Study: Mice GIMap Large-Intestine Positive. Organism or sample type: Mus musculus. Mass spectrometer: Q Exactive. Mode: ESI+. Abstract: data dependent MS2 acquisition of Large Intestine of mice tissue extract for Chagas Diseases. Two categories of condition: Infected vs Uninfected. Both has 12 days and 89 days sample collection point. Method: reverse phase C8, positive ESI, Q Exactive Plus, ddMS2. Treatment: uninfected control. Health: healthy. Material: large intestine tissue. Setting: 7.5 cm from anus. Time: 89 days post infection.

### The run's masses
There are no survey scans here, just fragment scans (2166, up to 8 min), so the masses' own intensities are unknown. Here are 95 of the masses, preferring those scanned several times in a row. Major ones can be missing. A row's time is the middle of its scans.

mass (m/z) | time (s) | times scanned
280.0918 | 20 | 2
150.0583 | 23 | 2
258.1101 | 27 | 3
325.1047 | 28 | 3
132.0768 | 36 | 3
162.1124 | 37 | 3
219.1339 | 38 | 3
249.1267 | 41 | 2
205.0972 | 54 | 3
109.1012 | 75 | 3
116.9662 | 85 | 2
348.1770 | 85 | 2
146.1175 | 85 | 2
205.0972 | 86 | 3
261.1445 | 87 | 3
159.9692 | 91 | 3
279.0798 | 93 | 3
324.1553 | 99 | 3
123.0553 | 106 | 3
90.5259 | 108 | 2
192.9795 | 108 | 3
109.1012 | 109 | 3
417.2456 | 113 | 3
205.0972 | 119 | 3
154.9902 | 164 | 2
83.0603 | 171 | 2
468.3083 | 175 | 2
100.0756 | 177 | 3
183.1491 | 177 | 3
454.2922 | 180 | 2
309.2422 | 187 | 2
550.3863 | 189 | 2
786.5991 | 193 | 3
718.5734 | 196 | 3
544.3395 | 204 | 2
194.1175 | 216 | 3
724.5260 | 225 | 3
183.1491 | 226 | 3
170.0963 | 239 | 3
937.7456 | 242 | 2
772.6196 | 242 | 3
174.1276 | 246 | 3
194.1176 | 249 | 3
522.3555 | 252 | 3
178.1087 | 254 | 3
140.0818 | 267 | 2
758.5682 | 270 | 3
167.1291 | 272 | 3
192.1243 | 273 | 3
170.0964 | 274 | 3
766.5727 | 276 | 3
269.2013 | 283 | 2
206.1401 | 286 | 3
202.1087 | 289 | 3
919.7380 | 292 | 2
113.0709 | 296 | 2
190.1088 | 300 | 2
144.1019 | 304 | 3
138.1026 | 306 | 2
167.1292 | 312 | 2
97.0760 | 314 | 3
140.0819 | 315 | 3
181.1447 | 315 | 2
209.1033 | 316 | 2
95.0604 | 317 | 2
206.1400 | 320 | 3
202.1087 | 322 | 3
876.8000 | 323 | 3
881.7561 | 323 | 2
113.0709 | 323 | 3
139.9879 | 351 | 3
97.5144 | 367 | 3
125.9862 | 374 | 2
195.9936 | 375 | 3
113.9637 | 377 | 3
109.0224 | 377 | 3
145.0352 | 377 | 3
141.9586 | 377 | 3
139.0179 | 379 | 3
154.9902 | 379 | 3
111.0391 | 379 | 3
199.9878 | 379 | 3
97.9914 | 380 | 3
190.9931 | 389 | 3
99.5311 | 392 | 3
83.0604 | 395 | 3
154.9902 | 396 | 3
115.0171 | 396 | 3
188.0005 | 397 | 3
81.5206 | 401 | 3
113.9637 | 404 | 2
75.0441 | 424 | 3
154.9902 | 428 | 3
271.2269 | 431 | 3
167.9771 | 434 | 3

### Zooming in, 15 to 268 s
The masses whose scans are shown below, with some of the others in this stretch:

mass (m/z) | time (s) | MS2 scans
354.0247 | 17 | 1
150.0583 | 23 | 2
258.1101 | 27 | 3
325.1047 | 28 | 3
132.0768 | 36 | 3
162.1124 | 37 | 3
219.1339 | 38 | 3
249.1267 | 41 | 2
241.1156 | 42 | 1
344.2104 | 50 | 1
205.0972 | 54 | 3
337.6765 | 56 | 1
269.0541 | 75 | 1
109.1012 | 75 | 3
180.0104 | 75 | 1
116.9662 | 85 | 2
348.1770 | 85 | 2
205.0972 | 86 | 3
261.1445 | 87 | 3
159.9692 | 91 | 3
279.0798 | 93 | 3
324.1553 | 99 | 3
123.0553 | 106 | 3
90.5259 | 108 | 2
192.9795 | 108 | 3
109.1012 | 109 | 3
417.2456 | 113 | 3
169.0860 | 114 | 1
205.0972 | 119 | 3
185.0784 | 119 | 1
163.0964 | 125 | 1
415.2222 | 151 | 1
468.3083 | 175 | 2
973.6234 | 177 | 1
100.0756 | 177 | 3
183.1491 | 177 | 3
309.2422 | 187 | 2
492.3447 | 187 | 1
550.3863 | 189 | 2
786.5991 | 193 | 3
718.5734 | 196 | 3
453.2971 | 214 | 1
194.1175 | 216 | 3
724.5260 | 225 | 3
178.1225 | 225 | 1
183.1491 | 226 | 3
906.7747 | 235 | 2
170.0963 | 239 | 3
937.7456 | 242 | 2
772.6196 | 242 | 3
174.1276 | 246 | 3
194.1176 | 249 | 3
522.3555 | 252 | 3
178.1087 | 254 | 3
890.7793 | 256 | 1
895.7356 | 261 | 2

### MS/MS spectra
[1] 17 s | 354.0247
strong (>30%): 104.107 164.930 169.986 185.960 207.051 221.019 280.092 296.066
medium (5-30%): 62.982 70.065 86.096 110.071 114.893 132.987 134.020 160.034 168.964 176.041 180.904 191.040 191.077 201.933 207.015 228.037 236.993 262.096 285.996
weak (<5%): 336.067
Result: Fragments with one fitting formula: 110.071 C5H8N3+, 104.107 C5H14NO+, 86.096 C5H12N+, 70.065 C4H8N+. Commonly read as 104.107 (choline), 86.096 (leucine or isoleucine immonium), though other structures fit.

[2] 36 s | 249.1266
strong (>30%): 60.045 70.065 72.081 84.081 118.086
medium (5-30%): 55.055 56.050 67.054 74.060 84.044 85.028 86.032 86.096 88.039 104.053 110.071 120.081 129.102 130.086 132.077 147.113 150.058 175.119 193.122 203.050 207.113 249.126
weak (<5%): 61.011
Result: Likely CSCCC(NC(=O)C(N)C(C)C)C(=O)O or a close isomer (C10H20N2O3S, [M+H]+). (p = 0.75).
Fragment ions: m/z 249.126 C10H21N2O3S+ (precursor); m/z 150.058 C5H12NO2S+ (C5H9NO lost); m/z 147.113 C6H15N2O2+; m/z 130.086 C6H12NO2+; m/z 129.102 C6H13N2O+; m/z 120.081 C8H10N+; m/z 118.086 C5H12NO2+; m/z 104.053 C4H10NS+; m/z 88.039 C3H6NO2+; m/z 86.096 C5H12N+; m/z 85.028 C4H5O2+; m/z 84.081 C5H10N+; m/z 84.044 C4H6NO+; m/z 74.060 C3H8NO+; m/z 72.081 C4H10N+; m/z 70.065 C4H8N+; m/z 67.054 C5H7+; m/z 61.011 C2H5S+; m/z 60.045 C2H6NO+; m/z 56.050 C3H6N+; m/z 55.055 C4H7+

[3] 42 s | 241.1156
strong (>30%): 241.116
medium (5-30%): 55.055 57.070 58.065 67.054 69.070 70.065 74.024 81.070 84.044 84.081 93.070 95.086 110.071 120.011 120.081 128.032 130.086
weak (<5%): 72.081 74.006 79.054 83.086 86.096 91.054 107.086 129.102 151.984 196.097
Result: Likely formula C9H18N2O4 ([M+Na]+, ion C9H18N2NaO4+). (p = 0.89). Likely class: Carboxylic acids and derivatives.
Fragment ions: m/z 241.116 C9H18N2NaO4+ (precursor); m/z 130.086 C6H12NO2+; m/z 129.102 C6H13N2O+; m/z 128.032 C3H7NNaO3+; m/z 120.081 C8H10N+; m/z 107.086 C8H11+; m/z 95.086 C7H11+; m/z 93.070 C7H9+; m/z 91.054 C7H7+; m/z 86.096 C5H12N+; m/z 84.081 C5H10N+; m/z 84.044 C4H6NO+; m/z 83.086 C6H11+; m/z 81.070 C6H9+; m/z 79.054 C6H7+; m/z 74.024 C2H4NO2+; m/z 72.081 C4H10N+; m/z 70.065 C4H8N+; m/z 69.070 C5H9+; m/z 67.054 C5H7+; m/z 58.065 C3H8N+; m/z 57.070 C4H9+; m/z 55.055 C4H7+

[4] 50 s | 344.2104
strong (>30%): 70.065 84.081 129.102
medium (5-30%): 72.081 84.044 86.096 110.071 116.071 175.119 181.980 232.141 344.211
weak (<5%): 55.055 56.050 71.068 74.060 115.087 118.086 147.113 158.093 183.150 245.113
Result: Fragments with one fitting formula: 129.102 C6H13N2O+, 116.071 C5H10NO2+, 110.071 C5H8N3+, 86.096 C5H12N+, 84.081 C5H10N+, 84.044 C4H6NO+, 72.081 C4H10N+, 70.065 C4H8N+. Commonly read as 86.096 (leucine or isoleucine immonium), 84.081 (lysine or pipecolate immonium), 84.044 (glutamate or glutamine fragment), though other structures fit.

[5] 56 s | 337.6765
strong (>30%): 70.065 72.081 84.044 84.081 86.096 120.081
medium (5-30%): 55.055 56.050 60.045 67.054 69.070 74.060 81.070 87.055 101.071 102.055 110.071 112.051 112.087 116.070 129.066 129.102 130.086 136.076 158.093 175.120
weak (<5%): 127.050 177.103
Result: Fragments with one fitting formula: 136.076 C8H10NO+, 130.086 C6H12NO2+, 129.102 C6H13N2O+, 129.066 C5H9N2O2+, 120.081 C8H10N+, 116.070 C5H10NO2+, 112.087 C5H10N3+, 112.051 C4H6N3O+, 110.071 C5H8N3+, 102.055 C4H8NO2+, 101.071 C4H9N2O+, 87.055 C3H7N2O+, 86.096 C5H12N+, 84.081 C5H10N+, 84.044 C4H6NO+, 81.070 C6H9+, 74.060 C3H8NO+, 72.081 C4H10N+, 70.065 C4H8N+, 69.070 C5H9+, 67.054 C5H7+, 60.045 C2H6NO+, 56.050 C3H6N+, 55.055 C4H7+. Commonly read as 120.081 (phenylalanine immonium), 110.071 (histidine immonium), 86.096 (leucine or isoleucine immonium), though other structures fit.

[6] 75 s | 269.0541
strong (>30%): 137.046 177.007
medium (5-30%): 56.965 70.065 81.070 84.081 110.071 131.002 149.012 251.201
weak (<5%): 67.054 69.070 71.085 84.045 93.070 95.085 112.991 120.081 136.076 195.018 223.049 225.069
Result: Fragments with one fitting formula: 137.046 C5H5N4O+, 110.071 C5H8N3+, 84.081 C5H10N+, 70.065 C4H8N+.

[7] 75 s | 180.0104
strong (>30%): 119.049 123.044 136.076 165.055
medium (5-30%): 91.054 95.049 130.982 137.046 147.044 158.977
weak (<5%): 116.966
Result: No confident match or formula.

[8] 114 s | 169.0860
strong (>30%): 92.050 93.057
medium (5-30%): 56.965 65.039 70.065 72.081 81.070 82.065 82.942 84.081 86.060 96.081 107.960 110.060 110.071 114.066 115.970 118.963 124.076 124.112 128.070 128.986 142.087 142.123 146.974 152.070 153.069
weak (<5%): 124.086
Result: Fragments with one fitting formula: 128.070 C6H10NO2+, 124.076 C7H10NO+, 114.066 C4H8N3O+, 110.071 C5H8N3+, 110.060 C6H8NO+, 96.081 C6H10N+, 92.050 C6H6N+, 81.070 C6H9+, 65.039 C5H5+.

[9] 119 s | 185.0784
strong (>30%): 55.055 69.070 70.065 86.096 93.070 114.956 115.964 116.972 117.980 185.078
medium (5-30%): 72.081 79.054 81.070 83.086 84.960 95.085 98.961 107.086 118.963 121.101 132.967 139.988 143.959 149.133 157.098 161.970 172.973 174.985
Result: Fragments with one fitting formula: 83.086 C6H11+, 69.070 C5H9+, 55.055 C4H7+.

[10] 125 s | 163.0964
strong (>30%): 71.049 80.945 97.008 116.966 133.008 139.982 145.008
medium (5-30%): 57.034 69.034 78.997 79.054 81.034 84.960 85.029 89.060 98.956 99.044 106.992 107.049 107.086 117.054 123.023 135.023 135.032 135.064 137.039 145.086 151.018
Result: Ion formula C7H15O4+; adduct and structure open. Some main peaks are unassigned, so the spectrum may be mixed.

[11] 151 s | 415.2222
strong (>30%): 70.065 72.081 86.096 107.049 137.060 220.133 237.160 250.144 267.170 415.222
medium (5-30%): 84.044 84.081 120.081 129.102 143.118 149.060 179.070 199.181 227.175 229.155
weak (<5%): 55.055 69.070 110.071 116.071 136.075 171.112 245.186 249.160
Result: Likely formula C23H30N2O5 ([M+H]+, ion C23H31N2O5+). (p = 0.90).
Fragment ions: m/z 415.222 C23H31N2O5+ (precursor); m/z 267.170 C14H23N2O3+; m/z 250.144 C14H20NO3+; m/z 237.160 C13H21N2O2+; m/z 229.155 C11H21N2O3+; m/z 227.175 C12H23N2O2+; m/z 220.133 C13H18NO2+; m/z 199.181 C11H23N2O+; m/z 179.070 C10H11O3+; m/z 149.060 C9H9O2+; m/z 143.118 C7H15N2O+; m/z 137.060 C8H9O2+; m/z 129.102 C6H13N2O+; m/z 120.081 C8H10N+; m/z 107.049 C7H7O+; m/z 86.096 C5H12N+; m/z 84.081 C5H10N+; m/z 84.044 C4H6NO+; m/z 72.081 C4H10N+; m/z 70.065 C4H8N+; m/z 69.070 C5H9+
Candidates for C23H30N2O5 [M+H]+, with the chance of each: COc1cc(CCC(=O)NCCCCNC(=O)CCc2ccc(O)cc2)ccc1O (in silico), p=0.21; something else, p=0.79

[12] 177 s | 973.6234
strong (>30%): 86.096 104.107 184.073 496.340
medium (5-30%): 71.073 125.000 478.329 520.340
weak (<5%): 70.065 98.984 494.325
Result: Fragments with one fitting formula: 104.107 C5H14NO+, 86.096 C5H12N+. Commonly read as 104.107 (choline), though other structures fit.

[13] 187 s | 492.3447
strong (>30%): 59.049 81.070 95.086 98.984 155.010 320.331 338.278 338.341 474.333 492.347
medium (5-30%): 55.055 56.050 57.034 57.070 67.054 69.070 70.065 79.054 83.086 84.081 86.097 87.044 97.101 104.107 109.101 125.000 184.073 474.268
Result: Probably LPE O-20:2, C25H50NO6P, as [M+H]+. (p = 0.86).
Fragment ions: m/z 492.347 C25H51NO6P+ (precursor); m/z 474.333 C25H49NO5P+ (H2O lost); m/z 338.341 C22H44NO+; m/z 320.331 C22H42N+; m/z 184.073 C5H15NO4P+; m/z 155.010 C3H8O5P+; m/z 125.000 C2H6O4P+; m/z 109.101 C8H13+; m/z 104.107 C5H14NO+; m/z 98.984 H4O4P+; m/z 97.101 C7H13+; m/z 95.086 C7H11+; m/z 87.044 C4H7O2+; m/z 86.097 C5H12N+; m/z 84.081 C5H10N+; m/z 83.086 C6H11+; m/z 81.070 C6H9+; m/z 79.054 C6H7+; m/z 70.065 C4H8N+; m/z 69.070 C5H9+; m/z 67.054 C5H7+; m/z 59.049 C3H7O+; m/z 57.070 C4H9+; m/z 57.034 C3H5O+; m/z 56.050 C3H6N+; m/z 55.055 C4H7+

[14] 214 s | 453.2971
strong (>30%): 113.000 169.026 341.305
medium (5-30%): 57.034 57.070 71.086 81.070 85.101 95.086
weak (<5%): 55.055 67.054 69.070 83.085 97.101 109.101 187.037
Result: Tentatively CCCCCCCCCCCCCCCCCC(=O)OCC(O)COP(=O)(O)OC or a related isomer (C22H45O7P, [M+H]+). (p = 0.65). Likely class: Glycerophospholipids.
Fragment ions: m/z 341.305 C21H41O3+; m/z 169.026 C4H10O5P+; m/z 113.000 CH6O4P+; m/z 95.086 C7H11+; m/z 85.101 C6H13+; m/z 81.070 C6H9+; m/z 71.086 C5H11+; m/z 67.054 C5H7+; m/z 57.070 C4H9+; m/z 57.034 C3H5O+

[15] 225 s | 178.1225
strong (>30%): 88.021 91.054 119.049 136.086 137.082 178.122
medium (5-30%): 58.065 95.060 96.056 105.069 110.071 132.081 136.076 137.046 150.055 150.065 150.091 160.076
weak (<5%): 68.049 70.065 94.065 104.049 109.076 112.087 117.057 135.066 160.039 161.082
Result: Ion formula C11H16NO+; adduct and structure open.

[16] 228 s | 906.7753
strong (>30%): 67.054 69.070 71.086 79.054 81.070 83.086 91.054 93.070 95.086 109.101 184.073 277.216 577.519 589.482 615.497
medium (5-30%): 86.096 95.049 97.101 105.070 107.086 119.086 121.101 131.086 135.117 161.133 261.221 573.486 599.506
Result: Fragments with one fitting formula: 161.133 C12H17+, 135.117 C10H15+, 131.086 C10H11+, 121.101 C9H13+, 119.086 C9H11+, 109.101 C8H13+, 107.086 C8H11+, 105.070 C8H9+, 97.101 C7H13+, 95.086 C7H11+, 95.049 C6H7O+, 93.070 C7H9+, 91.054 C7H7+, 86.096 C5H12N+, 83.086 C6H11+, 81.070 C6H9+, 79.054 C6H7+, 71.086 C5H11+, 69.070 C5H9+, 67.054 C5H7+. Commonly read as 91.054 (benzyl or tropylium), though other structures fit.

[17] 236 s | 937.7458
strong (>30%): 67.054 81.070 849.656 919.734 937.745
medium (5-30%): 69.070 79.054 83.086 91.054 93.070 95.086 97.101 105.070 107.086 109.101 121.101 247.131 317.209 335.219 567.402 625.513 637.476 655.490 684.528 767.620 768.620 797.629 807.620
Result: Tentative composition C57H102NaO8+. (p = 0.69).
Fragment ions: m/z 937.745 C57H102NaO8+ (precursor); m/z 919.734 C57H100NaO7+ (H2O lost); m/z 849.656 C52H90NaO7+ (C5H12O lost); m/z 767.620 C49H83O6+; m/z 684.528 C41H73NaO6+•; m/z 655.490 C39H68NaO6+; m/z 567.402 C34H56NaO5+; m/z 335.219 C18H32NaO4+; m/z 317.209 C18H30NaO3+; m/z 247.131 C13H20NaO3+; m/z 121.101 C9H13+; m/z 109.101 C8H13+; m/z 107.086 C8H11+; m/z 105.070 C8H9+; m/z 97.101 C7H13+; m/z 95.086 C7H11+; m/z 93.070 C7H9+; m/z 91.054 C7H7+; m/z 83.086 C6H11+; m/z 81.070 C6H9+; m/z 79.054 C6H7+; m/z 69.070 C5H9+; m/z 67.054 C5H7+

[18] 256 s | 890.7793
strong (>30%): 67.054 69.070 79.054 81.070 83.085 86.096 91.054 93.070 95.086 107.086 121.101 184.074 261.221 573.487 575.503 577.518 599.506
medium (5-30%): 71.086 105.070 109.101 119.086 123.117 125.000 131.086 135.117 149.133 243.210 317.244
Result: Fragments with one fitting formula: 149.133 C11H17+, 135.117 C10H15+, 131.086 C10H11+, 123.117 C9H15+, 121.101 C9H13+, 119.086 C9H11+, 109.101 C8H13+, 107.086 C8H11+, 105.070 C8H9+, 95.086 C7H11+, 93.070 C7H9+, 91.054 C7H7+, 86.096 C5H12N+, 83.085 C6H11+, 81.070 C6H9+, 79.054 C6H7+, 71.086 C5H11+, 69.070 C5H9+, 67.054 C5H7+. Commonly read as 91.054 (benzyl or tropylium), though other structures fit.

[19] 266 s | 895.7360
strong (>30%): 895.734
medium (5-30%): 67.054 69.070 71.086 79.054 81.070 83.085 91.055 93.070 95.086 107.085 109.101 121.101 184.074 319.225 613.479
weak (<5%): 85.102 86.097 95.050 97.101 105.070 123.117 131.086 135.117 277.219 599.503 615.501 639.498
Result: Fragments with one fitting formula: 135.117 C10H15+, 123.117 C9H15+, 121.101 C9H13+, 109.101 C8H13+, 107.085 C8H11+, 105.070 C8H9+, 97.101 C7H13+, 95.086 C7H11+, 95.050 C6H7O+, 93.070 C7H9+, 91.055 C7H7+, 86.097 C5H12N+, 85.102 C6H13+, 83.085 C6H11+, 81.070 C6H9+, 79.054 C6H7+, 71.086 C5H11+, 69.070 C5H9+, 67.054 C5H7+. Commonly read as 91.055 (benzyl or tropylium), though other structures fit.

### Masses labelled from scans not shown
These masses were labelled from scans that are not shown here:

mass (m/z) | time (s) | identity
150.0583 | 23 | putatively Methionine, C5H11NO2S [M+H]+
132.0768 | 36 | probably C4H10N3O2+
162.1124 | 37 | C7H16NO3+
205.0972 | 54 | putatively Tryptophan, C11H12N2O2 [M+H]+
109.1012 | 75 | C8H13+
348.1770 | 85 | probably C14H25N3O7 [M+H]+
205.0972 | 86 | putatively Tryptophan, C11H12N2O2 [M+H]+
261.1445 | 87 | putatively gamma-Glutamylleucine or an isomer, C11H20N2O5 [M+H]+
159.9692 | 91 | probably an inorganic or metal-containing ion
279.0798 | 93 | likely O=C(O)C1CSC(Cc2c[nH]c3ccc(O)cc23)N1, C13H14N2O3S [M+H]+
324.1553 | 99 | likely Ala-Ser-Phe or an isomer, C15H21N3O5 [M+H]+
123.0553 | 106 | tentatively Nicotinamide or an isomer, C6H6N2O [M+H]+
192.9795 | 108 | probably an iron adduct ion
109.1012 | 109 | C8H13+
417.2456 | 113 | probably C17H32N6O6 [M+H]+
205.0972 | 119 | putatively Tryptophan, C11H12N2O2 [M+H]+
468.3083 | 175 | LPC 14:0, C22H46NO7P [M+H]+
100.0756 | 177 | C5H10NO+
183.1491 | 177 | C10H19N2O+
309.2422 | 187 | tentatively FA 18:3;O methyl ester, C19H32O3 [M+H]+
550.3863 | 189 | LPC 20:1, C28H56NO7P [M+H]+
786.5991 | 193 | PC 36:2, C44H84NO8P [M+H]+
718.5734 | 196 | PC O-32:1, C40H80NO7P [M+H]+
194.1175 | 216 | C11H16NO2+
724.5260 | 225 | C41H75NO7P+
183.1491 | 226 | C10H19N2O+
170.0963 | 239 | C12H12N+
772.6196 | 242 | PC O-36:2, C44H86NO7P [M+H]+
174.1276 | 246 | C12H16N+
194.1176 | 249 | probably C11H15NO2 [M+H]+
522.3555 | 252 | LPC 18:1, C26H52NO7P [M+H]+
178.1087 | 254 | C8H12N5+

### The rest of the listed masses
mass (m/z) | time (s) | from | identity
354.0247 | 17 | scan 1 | no label
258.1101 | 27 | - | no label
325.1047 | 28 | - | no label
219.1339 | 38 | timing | probably [M+H]+ of the molecule that gives 241.1156 (C9H18N2O4)
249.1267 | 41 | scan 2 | likely CSCCC(NC(=O)C(N)C(C)C)C(=O)O or an isomer, C10H20N2O3S [M+H]+
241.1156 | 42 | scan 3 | probably C9H18N2O4 [M+Na]+
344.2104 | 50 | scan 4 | no label
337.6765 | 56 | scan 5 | no label
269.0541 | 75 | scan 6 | no label
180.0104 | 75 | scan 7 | no label
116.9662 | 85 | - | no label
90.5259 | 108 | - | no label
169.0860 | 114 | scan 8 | no label
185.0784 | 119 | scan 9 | no label
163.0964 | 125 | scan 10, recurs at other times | probably C7H15O4+ (the spectrum may be mixed) (perhaps background, or a peak's tail)
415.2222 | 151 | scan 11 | probably C23H30N2O5 [M+H]+
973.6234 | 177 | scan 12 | no label
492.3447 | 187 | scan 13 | likely LPE O-20:2, C25H50NO6P [M+H]+
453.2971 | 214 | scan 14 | tentatively CCCCCCCCCCCCCCCCCC(=O)OCC(O)COP(=O)(O)OC or an isomer, C22H45O7P [M+H]+
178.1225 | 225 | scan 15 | probably C11H16NO+
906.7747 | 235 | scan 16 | no label
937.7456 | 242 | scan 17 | tentatively C57H102NaO8+
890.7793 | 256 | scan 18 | no label
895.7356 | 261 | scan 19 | no label

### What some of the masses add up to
- At 42 s, 2 masses probably come from one molecule, C9H18N2O4: 241.1156 [M+Na]+ and 219.1339 [M+H]+.